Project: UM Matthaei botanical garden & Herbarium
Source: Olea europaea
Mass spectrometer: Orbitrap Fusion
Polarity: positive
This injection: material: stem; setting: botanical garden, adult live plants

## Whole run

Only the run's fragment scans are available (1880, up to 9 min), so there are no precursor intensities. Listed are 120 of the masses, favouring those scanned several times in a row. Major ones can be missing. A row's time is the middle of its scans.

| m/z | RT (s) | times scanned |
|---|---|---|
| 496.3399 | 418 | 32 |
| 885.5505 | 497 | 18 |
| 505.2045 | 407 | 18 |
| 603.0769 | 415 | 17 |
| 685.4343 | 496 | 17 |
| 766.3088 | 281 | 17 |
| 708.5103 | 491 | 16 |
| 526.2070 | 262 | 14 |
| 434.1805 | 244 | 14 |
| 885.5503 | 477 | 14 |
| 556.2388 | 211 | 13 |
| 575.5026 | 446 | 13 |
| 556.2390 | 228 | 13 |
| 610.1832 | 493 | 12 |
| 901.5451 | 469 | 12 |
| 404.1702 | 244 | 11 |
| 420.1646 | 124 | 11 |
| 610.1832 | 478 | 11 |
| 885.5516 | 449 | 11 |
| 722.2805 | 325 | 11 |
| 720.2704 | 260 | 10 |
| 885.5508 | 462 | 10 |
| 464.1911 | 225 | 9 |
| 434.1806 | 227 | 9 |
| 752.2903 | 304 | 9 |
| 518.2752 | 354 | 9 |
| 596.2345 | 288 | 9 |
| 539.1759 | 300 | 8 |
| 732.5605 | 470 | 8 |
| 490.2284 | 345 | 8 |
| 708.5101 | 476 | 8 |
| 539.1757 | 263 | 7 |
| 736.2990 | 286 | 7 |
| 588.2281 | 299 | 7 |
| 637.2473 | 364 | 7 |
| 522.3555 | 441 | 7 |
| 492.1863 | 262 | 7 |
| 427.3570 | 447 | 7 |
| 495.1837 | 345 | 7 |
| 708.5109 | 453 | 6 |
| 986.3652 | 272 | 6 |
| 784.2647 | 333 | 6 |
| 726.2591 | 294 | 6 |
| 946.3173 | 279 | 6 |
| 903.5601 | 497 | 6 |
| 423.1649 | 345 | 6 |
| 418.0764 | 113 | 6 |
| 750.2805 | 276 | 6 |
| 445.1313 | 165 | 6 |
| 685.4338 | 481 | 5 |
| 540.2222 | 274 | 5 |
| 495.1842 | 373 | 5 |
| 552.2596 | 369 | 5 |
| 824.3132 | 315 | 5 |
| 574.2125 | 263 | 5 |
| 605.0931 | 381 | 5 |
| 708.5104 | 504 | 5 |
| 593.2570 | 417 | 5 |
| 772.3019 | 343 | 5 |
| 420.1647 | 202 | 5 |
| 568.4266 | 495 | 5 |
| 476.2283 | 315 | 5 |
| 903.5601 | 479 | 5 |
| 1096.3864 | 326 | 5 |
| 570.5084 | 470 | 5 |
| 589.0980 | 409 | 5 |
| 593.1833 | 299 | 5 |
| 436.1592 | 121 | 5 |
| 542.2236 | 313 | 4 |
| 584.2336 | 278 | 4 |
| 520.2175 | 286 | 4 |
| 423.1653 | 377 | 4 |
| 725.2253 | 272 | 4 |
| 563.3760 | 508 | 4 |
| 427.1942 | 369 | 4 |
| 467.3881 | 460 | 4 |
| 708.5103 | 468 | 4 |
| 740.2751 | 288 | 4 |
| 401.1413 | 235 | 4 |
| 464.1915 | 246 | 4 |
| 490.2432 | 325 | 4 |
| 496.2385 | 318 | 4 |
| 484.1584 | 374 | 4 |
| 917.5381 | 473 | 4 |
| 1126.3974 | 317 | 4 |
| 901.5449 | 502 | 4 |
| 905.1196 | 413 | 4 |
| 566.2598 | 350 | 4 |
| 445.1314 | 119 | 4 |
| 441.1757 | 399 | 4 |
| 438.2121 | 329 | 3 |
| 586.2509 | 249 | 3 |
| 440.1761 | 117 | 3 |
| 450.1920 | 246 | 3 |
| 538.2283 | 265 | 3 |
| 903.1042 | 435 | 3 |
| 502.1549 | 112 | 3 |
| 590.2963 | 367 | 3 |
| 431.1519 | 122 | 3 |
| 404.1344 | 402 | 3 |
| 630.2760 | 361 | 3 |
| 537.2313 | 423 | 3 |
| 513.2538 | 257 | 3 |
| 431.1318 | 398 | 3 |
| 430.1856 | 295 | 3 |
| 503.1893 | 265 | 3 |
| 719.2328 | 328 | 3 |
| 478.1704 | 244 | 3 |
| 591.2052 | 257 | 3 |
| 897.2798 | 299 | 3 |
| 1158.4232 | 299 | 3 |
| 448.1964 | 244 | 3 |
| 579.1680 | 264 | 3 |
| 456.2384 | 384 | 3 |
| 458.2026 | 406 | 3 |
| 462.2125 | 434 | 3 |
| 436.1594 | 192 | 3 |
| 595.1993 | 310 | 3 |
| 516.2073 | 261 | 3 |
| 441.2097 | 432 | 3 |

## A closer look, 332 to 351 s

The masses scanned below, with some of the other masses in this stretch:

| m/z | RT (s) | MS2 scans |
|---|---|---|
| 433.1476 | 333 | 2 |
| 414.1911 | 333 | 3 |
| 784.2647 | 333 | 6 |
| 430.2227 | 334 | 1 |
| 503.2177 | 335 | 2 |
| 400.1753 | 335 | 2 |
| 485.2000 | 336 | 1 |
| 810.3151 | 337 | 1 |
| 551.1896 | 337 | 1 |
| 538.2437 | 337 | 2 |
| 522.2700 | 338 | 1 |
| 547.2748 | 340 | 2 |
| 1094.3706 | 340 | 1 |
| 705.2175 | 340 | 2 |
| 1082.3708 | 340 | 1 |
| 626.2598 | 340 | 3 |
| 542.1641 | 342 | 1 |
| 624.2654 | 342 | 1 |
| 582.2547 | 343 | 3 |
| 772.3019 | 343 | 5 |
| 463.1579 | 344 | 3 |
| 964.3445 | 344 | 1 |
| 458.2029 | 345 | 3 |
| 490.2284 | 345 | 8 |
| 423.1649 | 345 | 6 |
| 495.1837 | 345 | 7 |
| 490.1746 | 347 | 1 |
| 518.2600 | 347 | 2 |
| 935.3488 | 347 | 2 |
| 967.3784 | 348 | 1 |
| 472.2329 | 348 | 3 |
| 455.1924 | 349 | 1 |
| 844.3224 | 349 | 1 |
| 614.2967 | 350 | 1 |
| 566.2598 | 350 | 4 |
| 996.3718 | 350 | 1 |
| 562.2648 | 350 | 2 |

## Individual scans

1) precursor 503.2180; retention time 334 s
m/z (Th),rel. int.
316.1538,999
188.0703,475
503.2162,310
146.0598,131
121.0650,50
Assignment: Ion formula probably C29H31N2O6+.
Peak assignments:
  503.2162 = C29H31N2O6+ (precursor)
  316.1538 = C18H22NO4+
  188.0703 = C11H10NO2+
  146.0598 = C9H8NO+
  121.0650 = C8H9O+

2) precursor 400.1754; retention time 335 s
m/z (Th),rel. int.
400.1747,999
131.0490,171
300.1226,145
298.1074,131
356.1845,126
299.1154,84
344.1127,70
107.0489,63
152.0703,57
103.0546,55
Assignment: Ion formula probably C22H26NO6+.
Peak assignments:
  400.1747 = C22H26NO6+ (precursor)
  356.1845 = C21H26NO4+ (CO2 lost)
  344.1127 = C18H18NO6+ (C4H8 lost)
  300.1226 = C17H18NO4+
  299.1154 = C17H17NO4+•
  298.1074 = C17H16NO4+
  152.0703 = C8H10NO2+
  131.0490 = C9H7O+
  107.0489 = C7H7O+
  103.0546 = C8H7+

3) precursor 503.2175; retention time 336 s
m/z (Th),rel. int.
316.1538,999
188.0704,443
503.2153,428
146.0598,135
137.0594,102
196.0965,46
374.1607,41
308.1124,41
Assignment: Ion formula probably C29H31N2O6+.
Peak assignments:
  503.2153 = C29H31N2O6+ (precursor)
  374.1607 = C20H24NO6+
  316.1538 = C18H22NO4+
  308.1124 = C15H18NO6+
  196.0965 = C10H14NO3+
  188.0704 = C11H10NO2+
  146.0598 = C9H8NO+
  137.0594 = C8H9O2+

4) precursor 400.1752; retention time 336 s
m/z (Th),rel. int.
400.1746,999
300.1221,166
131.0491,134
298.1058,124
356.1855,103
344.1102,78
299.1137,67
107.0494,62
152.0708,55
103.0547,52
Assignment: Ion formula probably C22H26NO6+.
Peak assignments:
  400.1746 = C22H26NO6+ (precursor)
  356.1855 = C21H26NO4+ (CO2 lost)
  300.1221 = C17H18NO4+
  299.1137 = C17H17NO4+•
  298.1058 = C17H16NO4+
  152.0708 = C8H10NO2+
  131.0491 = C9H7O+
  107.0494 = C7H7O+
  103.0547 = C8H7+

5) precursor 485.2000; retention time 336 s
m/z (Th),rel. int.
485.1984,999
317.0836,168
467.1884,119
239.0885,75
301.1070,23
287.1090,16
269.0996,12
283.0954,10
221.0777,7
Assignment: Ion formula probably C21H34NaO11+. This scan alone may not settle the call.
Peak assignments:
  485.1984 = C21H34NaO11+ (precursor)
  467.1884 = C21H32NaO10+ (H2O lost)
  317.0836 = C11H18NaO9+
  287.1090 = C11H20NaO7+
  269.0996 = C11H18NaO6+
  239.0885 = C10H16NaO5+
  221.0777 = C10H14NaO4+

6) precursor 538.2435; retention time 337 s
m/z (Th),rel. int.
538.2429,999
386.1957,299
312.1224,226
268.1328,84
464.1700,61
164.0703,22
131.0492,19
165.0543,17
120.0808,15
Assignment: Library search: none. Formula candidates: C30H36NO8+, score 0.81. If C30H36NO8+: assigned ions: 464.1700 C26H26NO7+, 386.1957 C22H28NO5+, 312.1224 C18H18NO4+, 268.1328 C17H18NO2+, 165.0543 C9H9O3+, 164.0703 C9H10NO2+, 131.0492 C9H7O+, 120.0808 C8H10N+.

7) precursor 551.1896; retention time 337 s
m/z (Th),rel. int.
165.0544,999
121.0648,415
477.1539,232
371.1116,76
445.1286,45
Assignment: Ion formula probably C30H31O10+.
Peak assignments:
  477.1539 = C27H25O8+ (C3H6O2 lost)
  445.1286 = C26H21O7+
  371.1116 = C20H19O7+
  165.0544 = C9H9O3+
  121.0648 = C8H9O+

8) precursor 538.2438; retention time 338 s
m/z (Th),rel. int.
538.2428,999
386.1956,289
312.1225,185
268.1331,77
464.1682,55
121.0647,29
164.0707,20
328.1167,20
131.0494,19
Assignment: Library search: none. Formula candidates: C30H36NO8+, score 0.71. If C30H36NO8+: fragment formulas: 464.1682 C26H26NO7+, 386.1956 C22H28NO5+, 328.1167 C18H18NO5+, 312.1225 C18H18NO4+, 268.1331 C17H18NO2+, 164.0707 C9H10NO2+, 131.0494 C9H7O+, 121.0647 C8H9O+.

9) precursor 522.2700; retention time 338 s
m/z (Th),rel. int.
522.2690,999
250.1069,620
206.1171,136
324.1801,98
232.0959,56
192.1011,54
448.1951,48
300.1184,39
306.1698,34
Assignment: Ion formula probably C27H40NO9+. Likely class: Benzene and substituted derivatives. This scan alone may not settle the call.
Peak assignments:
  522.2690 = C27H40NO9+ (precursor)
  448.1951 = C23H30NO8+ (C4H10O lost)
  324.1801 = C17H26NO5+
  306.1698 = C17H24NO4+
  250.1069 = C13H16NO4+
  232.0959 = C13H14NO3+
  206.1171 = C12H16NO2+
  192.1011 = C11H14NO2+

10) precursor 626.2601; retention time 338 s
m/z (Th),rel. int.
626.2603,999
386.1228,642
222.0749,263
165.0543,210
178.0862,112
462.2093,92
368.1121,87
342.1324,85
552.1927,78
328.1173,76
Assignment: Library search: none. Formula candidates: C33H40NO11+, score 0.24.

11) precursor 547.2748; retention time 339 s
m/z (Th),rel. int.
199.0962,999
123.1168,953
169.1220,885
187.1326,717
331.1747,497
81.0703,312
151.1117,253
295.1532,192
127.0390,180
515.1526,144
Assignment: Likely formula C26H42O12 ([M+H]+, ion C26H43O12+). Likely class: Prenol lipids.
Peak assignments:
  331.1747 = C16H27O7+
  295.1532 = C16H23O5+
  199.0962 = C10H15O4+
  187.1326 = C10H19O3+
  169.1220 = C10H17O2+
  151.1117 = C10H15O+
  127.0390 = C6H7O3+
  123.1168 = C9H15+
  81.0703 = C6H9+

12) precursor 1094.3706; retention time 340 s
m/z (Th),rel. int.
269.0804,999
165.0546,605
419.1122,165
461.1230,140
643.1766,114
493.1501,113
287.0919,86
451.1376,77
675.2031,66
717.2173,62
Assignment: Likely formula C25H30O13 ([2M+NH4]+, ion C50H64NO26+). Another ion of the same compound would help confirm this.
Peak assignments:
  717.2173 = C38H37O14+
  493.1501 = C27H25O9+
  461.1230 = C26H21O8+
  451.1376 = C25H23O8+
  419.1122 = C24H19O7+
  287.0919 = C16H15O5+
  269.0804 = C16H13O4+
  165.0546 = C9H9O3+

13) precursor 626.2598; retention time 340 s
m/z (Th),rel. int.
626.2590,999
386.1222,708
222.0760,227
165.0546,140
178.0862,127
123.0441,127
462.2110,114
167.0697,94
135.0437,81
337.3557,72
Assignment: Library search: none. Formula candidates: C33H40NO11+, score 0.38. Low-mass fragments fit 123.0441 C7H7O2+.

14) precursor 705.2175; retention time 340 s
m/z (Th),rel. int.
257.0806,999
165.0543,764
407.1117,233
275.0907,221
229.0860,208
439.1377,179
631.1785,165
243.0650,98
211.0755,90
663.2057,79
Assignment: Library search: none. Formula candidates: C37H37O14+, score 0.71. Top candidate: [M+H]+ of C37H36O14. If C37H37O14+: fragment formulas: 663.2057 C35H35O13+, 631.1785 C34H31O12+, 439.1377 C24H23O8+, 407.1117 C23H19O7+, 275.0907 C15H15O5+, 257.0806 C15H13O4+, 243.0650 C14H11O4+, 229.0860 C14H13O3+, 211.0755 C14H11O2+, 165.0543 C9H9O3+.

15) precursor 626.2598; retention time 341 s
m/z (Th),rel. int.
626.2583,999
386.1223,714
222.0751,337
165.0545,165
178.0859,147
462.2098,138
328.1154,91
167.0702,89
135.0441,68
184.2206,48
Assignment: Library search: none. Formula candidates: C33H40NO11+, score 0.44. Low-mass fragments fit 167.0702 C9H11O3+.

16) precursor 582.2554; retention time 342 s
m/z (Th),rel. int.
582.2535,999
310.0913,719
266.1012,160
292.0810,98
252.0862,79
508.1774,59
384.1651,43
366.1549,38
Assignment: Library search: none. Formula candidates: C28H40NO12+, score 0.74. If C28H40NO12+: assigned product ions: 384.1651 C18H26NO8+, 366.1549 C18H24NO7+, 310.0913 C14H16NO7+, 292.0810 C14H14NO6+, 266.1012 C13H16NO5+, 252.0862 C12H14NO5+.

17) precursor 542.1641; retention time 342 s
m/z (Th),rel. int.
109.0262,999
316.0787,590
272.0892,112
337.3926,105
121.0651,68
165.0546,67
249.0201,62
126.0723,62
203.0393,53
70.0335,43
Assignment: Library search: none. Formula candidates: C25H29NNaO11+, score 0.08. Low-mass fragments fit 121.0651 C8H9O+.

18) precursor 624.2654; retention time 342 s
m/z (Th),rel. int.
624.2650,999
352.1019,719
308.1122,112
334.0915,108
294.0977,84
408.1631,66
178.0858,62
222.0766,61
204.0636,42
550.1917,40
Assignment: Ion formula probably C32H42N5O4S2+.
Peak assignments:
  624.2650 = C32H42N5O4S2+ (precursor)
  550.1917 = C28H32N5O3S2+ (C4H10O lost)
  408.1631 = C24H26NO3S+
  334.0915 = C17H20NO2S2+
  178.0858 = C10H12NO2+

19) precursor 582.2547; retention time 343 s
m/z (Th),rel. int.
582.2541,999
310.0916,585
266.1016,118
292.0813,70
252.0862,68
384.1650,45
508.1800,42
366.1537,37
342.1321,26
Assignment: Ion formula probably C28H40NO12+. This scan alone may not settle the call.
Peak assignments:
  582.2541 = C28H40NO12+ (precursor)
  508.1800 = C24H30NO11+ (C4H10O lost)
  384.1650 = C18H26NO8+
  366.1537 = C18H24NO7+
  342.1321 = C19H20NO5+
  310.0916 = C14H16NO7+
  292.0813 = C14H14NO6+
  266.1016 = C13H16NO5+
  252.0862 = C12H14NO5+

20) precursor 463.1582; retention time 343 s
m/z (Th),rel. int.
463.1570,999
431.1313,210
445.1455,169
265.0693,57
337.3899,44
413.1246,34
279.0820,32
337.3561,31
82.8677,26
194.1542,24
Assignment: Ion formula probably C21H28NaO10+. This scan alone may not settle the call.
Peak assignments:
  463.1570 = C21H28NaO10+ (precursor)
  445.1455 = C21H26NaO9+ (H2O lost)
  431.1313 = C20H24NaO9+ (CH4O lost)
  265.0693 = C13H13O6+

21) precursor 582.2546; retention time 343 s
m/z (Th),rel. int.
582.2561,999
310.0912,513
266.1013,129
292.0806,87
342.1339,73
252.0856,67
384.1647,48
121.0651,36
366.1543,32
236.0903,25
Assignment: Ion formula probably C28H40NO12+. This scan alone may not settle the call.
Peak assignments:
  582.2561 = C28H40NO12+ (precursor)
  384.1647 = C18H26NO8+
  366.1543 = C18H24NO7+
  342.1339 = C19H20NO5+
  310.0912 = C14H16NO7+
  292.0806 = C14H14NO6+
  266.1013 = C13H16NO5+
  252.0856 = C12H14NO5+
  121.0651 = C8H9O+

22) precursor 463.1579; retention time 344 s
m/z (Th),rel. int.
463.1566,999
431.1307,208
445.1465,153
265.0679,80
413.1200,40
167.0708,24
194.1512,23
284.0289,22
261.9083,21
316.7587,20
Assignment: Ion formula probably C21H28NaO10+. This scan alone may not settle the call.
Peak assignments:
  463.1566 = C21H28NaO10+ (precursor)
  445.1465 = C21H26NaO9+ (H2O lost)
  431.1307 = C20H24NaO9+ (CH4O lost)
  265.0679 = C11H14NaO6+
  167.0708 = C9H11O3+

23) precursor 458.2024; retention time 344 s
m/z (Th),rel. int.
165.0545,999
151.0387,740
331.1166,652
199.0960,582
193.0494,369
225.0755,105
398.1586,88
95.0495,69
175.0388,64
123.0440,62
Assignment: Ion formula probably C21H32NO10+. This scan alone may not settle the call.
Chance of each structure for C21H28O10 [M+NH4]+:
  Grandidentoside, O=C(C=Cc1ccc(O)c(O)c1)OC1C(OC2CCCCC2O)OC(CO)C(O)C1O (0.07)
  O=C(C=Cc1ccc(O)c(O)c1)OC1C(O)C(CO)OC(OC2CCCCC2O)C1O (0.04)
  not listed (0.89)
Peak assignments:
  331.1166 = C18H19O6+
  225.0755 = C11H13O5+
  199.0960 = C10H15O4+
  193.0494 = C10H9O4+
  175.0388 = C10H7O3+
  165.0545 = C9H9O3+
  151.0387 = C8H7O3+
  123.0440 = C7H7O2+
  95.0495 = C6H7O+

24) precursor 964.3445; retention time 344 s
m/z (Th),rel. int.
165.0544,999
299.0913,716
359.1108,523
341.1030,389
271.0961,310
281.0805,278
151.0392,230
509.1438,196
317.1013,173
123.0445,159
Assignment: Likely formula C44H60O22 ([M+Na]+, ion C44H60NaO22+). The selected precursor is its M+1 isotope peak.

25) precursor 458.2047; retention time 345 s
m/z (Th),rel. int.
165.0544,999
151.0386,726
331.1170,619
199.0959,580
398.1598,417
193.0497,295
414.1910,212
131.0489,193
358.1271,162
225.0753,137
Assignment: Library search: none. No formula scored well.

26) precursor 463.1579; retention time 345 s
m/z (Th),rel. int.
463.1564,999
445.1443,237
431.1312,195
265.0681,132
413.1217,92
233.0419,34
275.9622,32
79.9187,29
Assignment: Ion formula probably C21H28NaO10+. This scan alone may not settle the call.
Peak assignments:
  463.1564 = C21H28NaO10+ (precursor)
  431.1312 = C20H24NaO9+ (CH4O lost)
  265.0681 = C11H14NaO6+
  233.0419 = C10H10NaO5+

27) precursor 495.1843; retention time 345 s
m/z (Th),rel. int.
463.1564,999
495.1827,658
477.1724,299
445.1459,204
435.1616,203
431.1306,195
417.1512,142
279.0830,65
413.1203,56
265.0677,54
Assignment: Likely formula C22H32O11 ([M+Na]+, ion C22H32NaO11+).
Peak assignments:
  495.1827 = C22H32NaO11+ (precursor)
  477.1724 = C22H30NaO10+ (H2O lost)
  463.1564 = C21H28NaO10+ (CH4O lost)
  435.1616 = C20H28NaO9+ (C2H4O2 lost)
  417.1512 = C20H26NaO8+ (C2H6O3 lost)
  279.0830 = C12H16NaO6+
  265.0677 = C11H14NaO6+

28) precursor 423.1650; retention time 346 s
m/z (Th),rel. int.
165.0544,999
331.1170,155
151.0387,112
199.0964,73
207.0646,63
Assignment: Ion formula C21H27O9+; adduct and structure open. Likely class: Prenol lipids.
Peak assignments:
  331.1170 = C18H19O6+ (C3H8O3 lost)
  207.0646 = C11H11O4+
  199.0964 = C10H15O4+
  165.0544 = C9H9O3+
  151.0387 = C8H7O3+

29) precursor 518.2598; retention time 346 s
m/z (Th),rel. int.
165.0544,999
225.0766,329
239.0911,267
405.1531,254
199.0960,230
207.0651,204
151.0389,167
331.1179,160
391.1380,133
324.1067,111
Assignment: Likely formula C24H36O11 ([M+NH4]+, ion C24H40NO11+). This scan alone may not settle the call.
Peak assignments:
  405.1531 = C21H25O8+
  239.0911 = C12H15O5+
  207.0651 = C11H11O4+
  199.0960 = C10H15O4+
  165.0544 = C9H9O3+
  151.0389 = C8H7O3+

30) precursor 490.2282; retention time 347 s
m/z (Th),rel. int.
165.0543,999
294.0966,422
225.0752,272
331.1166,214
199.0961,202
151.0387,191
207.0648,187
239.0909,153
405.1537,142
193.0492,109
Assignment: Elutes with scan 27, and together they fit one molecule, C22H32O11, as [M+Na]+ there and [M+NH4]+ here. So this ion is probably C22H36NO11+.
Chance of each structure for C22H32O11 [M+NH4]+:
  C=C(C)CCOC(=O)CC1C(C(=O)OC)=COC(OC2OC(CO)C(O)C(O)C2O)C1=CC (0.49)
  not listed (0.51)
Peak assignments:
  405.1537 = C21H25O8+
  239.0909 = C12H15O5+
  225.0752 = C11H13O5+
  207.0648 = C11H11O4+
  199.0961 = C10H15O4+
  193.0492 = C10H9O4+
  165.0543 = C9H9O3+
  151.0387 = C8H7O3+

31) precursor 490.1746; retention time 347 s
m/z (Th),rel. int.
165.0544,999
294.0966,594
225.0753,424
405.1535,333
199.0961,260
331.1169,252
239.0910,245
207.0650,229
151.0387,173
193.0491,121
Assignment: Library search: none. Formula candidates: C21H34NO8P2+, score 0.72. If C21H34NO8P2+: fragments: 239.0910 C12H15O5+, 225.0753 C11H13O5+, 207.0650 C11H11O4+, 199.0961 C10H15O4+, 193.0491 C10H9O4+, 165.0544 C9H9O3+, 151.0387 C8H7O3+.

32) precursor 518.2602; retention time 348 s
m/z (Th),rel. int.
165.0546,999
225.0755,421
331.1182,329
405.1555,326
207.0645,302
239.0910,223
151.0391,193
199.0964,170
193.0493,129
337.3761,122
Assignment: Ion formula probably C24H40NO11+. This scan alone may not settle the call.
Peak assignments:
  239.0910 = C12H15O5+
  225.0755 = C11H13O5+
  207.0645 = C11H11O4+
  199.0964 = C10H15O4+
  193.0493 = C10H9O4+
  165.0546 = C9H9O3+
  151.0391 = C8H7O3+

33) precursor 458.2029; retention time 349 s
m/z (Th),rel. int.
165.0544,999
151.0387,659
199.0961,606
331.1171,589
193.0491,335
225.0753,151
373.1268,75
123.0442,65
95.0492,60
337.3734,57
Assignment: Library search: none. Formula candidates: C21H32NO10+, score 0.27. Low-mass fragments fit 123.0442 C7H7O2+, 95.0492 C6H7O+.

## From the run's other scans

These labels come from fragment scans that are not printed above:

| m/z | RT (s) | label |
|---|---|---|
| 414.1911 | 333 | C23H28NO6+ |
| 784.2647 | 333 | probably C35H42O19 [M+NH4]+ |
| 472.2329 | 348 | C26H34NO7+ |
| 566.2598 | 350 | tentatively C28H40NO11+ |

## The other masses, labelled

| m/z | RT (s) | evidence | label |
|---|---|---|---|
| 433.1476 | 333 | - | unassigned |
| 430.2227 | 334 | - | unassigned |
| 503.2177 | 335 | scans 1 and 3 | tentatively C29H31N2O6+ |
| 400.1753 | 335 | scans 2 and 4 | tentatively C22H26NO6+ |
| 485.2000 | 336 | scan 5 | tentatively C21H34NaO11+ |
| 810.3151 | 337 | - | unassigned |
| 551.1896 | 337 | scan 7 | tentatively C30H31O10+ |
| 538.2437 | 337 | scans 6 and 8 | unassigned |
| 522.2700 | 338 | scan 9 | tentatively C27H40NO9+ |
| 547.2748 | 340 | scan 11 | probably C26H42O12 [M+H]+ |
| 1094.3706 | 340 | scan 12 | probably C25H30O13 [2M+NH4]+ |
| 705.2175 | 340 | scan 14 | unassigned |
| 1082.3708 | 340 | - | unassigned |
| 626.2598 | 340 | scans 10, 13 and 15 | unassigned |
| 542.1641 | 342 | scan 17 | unassigned |
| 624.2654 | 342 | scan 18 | tentatively C32H42N5O4S2+ |
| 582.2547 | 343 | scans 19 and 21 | tentatively C28H40NO12+ |
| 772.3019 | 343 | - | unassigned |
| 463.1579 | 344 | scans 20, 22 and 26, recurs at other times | tentatively C21H28NaO10+ (perhaps background, or a peak's tail) |
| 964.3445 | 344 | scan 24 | perhaps an isotope peak of C44H60NaO22+ |
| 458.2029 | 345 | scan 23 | tentatively C21H32NO10+ |
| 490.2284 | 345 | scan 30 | probably C22H32O11 [M+NH4]+ |
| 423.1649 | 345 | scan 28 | C21H27O9+ |
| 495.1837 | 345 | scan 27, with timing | probably [M+Na]+ of the molecule that gives 490.2284 (C22H32O11) |
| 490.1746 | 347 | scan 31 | unassigned |
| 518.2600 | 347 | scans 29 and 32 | probably C24H36O11 [M+NH4]+ |
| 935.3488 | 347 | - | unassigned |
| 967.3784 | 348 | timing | probably [2M+Na]+ of the molecule that gives 490.2284 (C22H32O11) |
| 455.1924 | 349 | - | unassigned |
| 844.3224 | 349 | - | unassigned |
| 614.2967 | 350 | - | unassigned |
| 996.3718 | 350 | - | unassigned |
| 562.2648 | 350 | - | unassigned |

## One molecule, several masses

- At 345 s, 3 masses probably come from one molecule, C22H32O11: 490.2284 [M+NH4]+, 495.1837 [M+Na]+ and 967.3784 [2M+Na]+.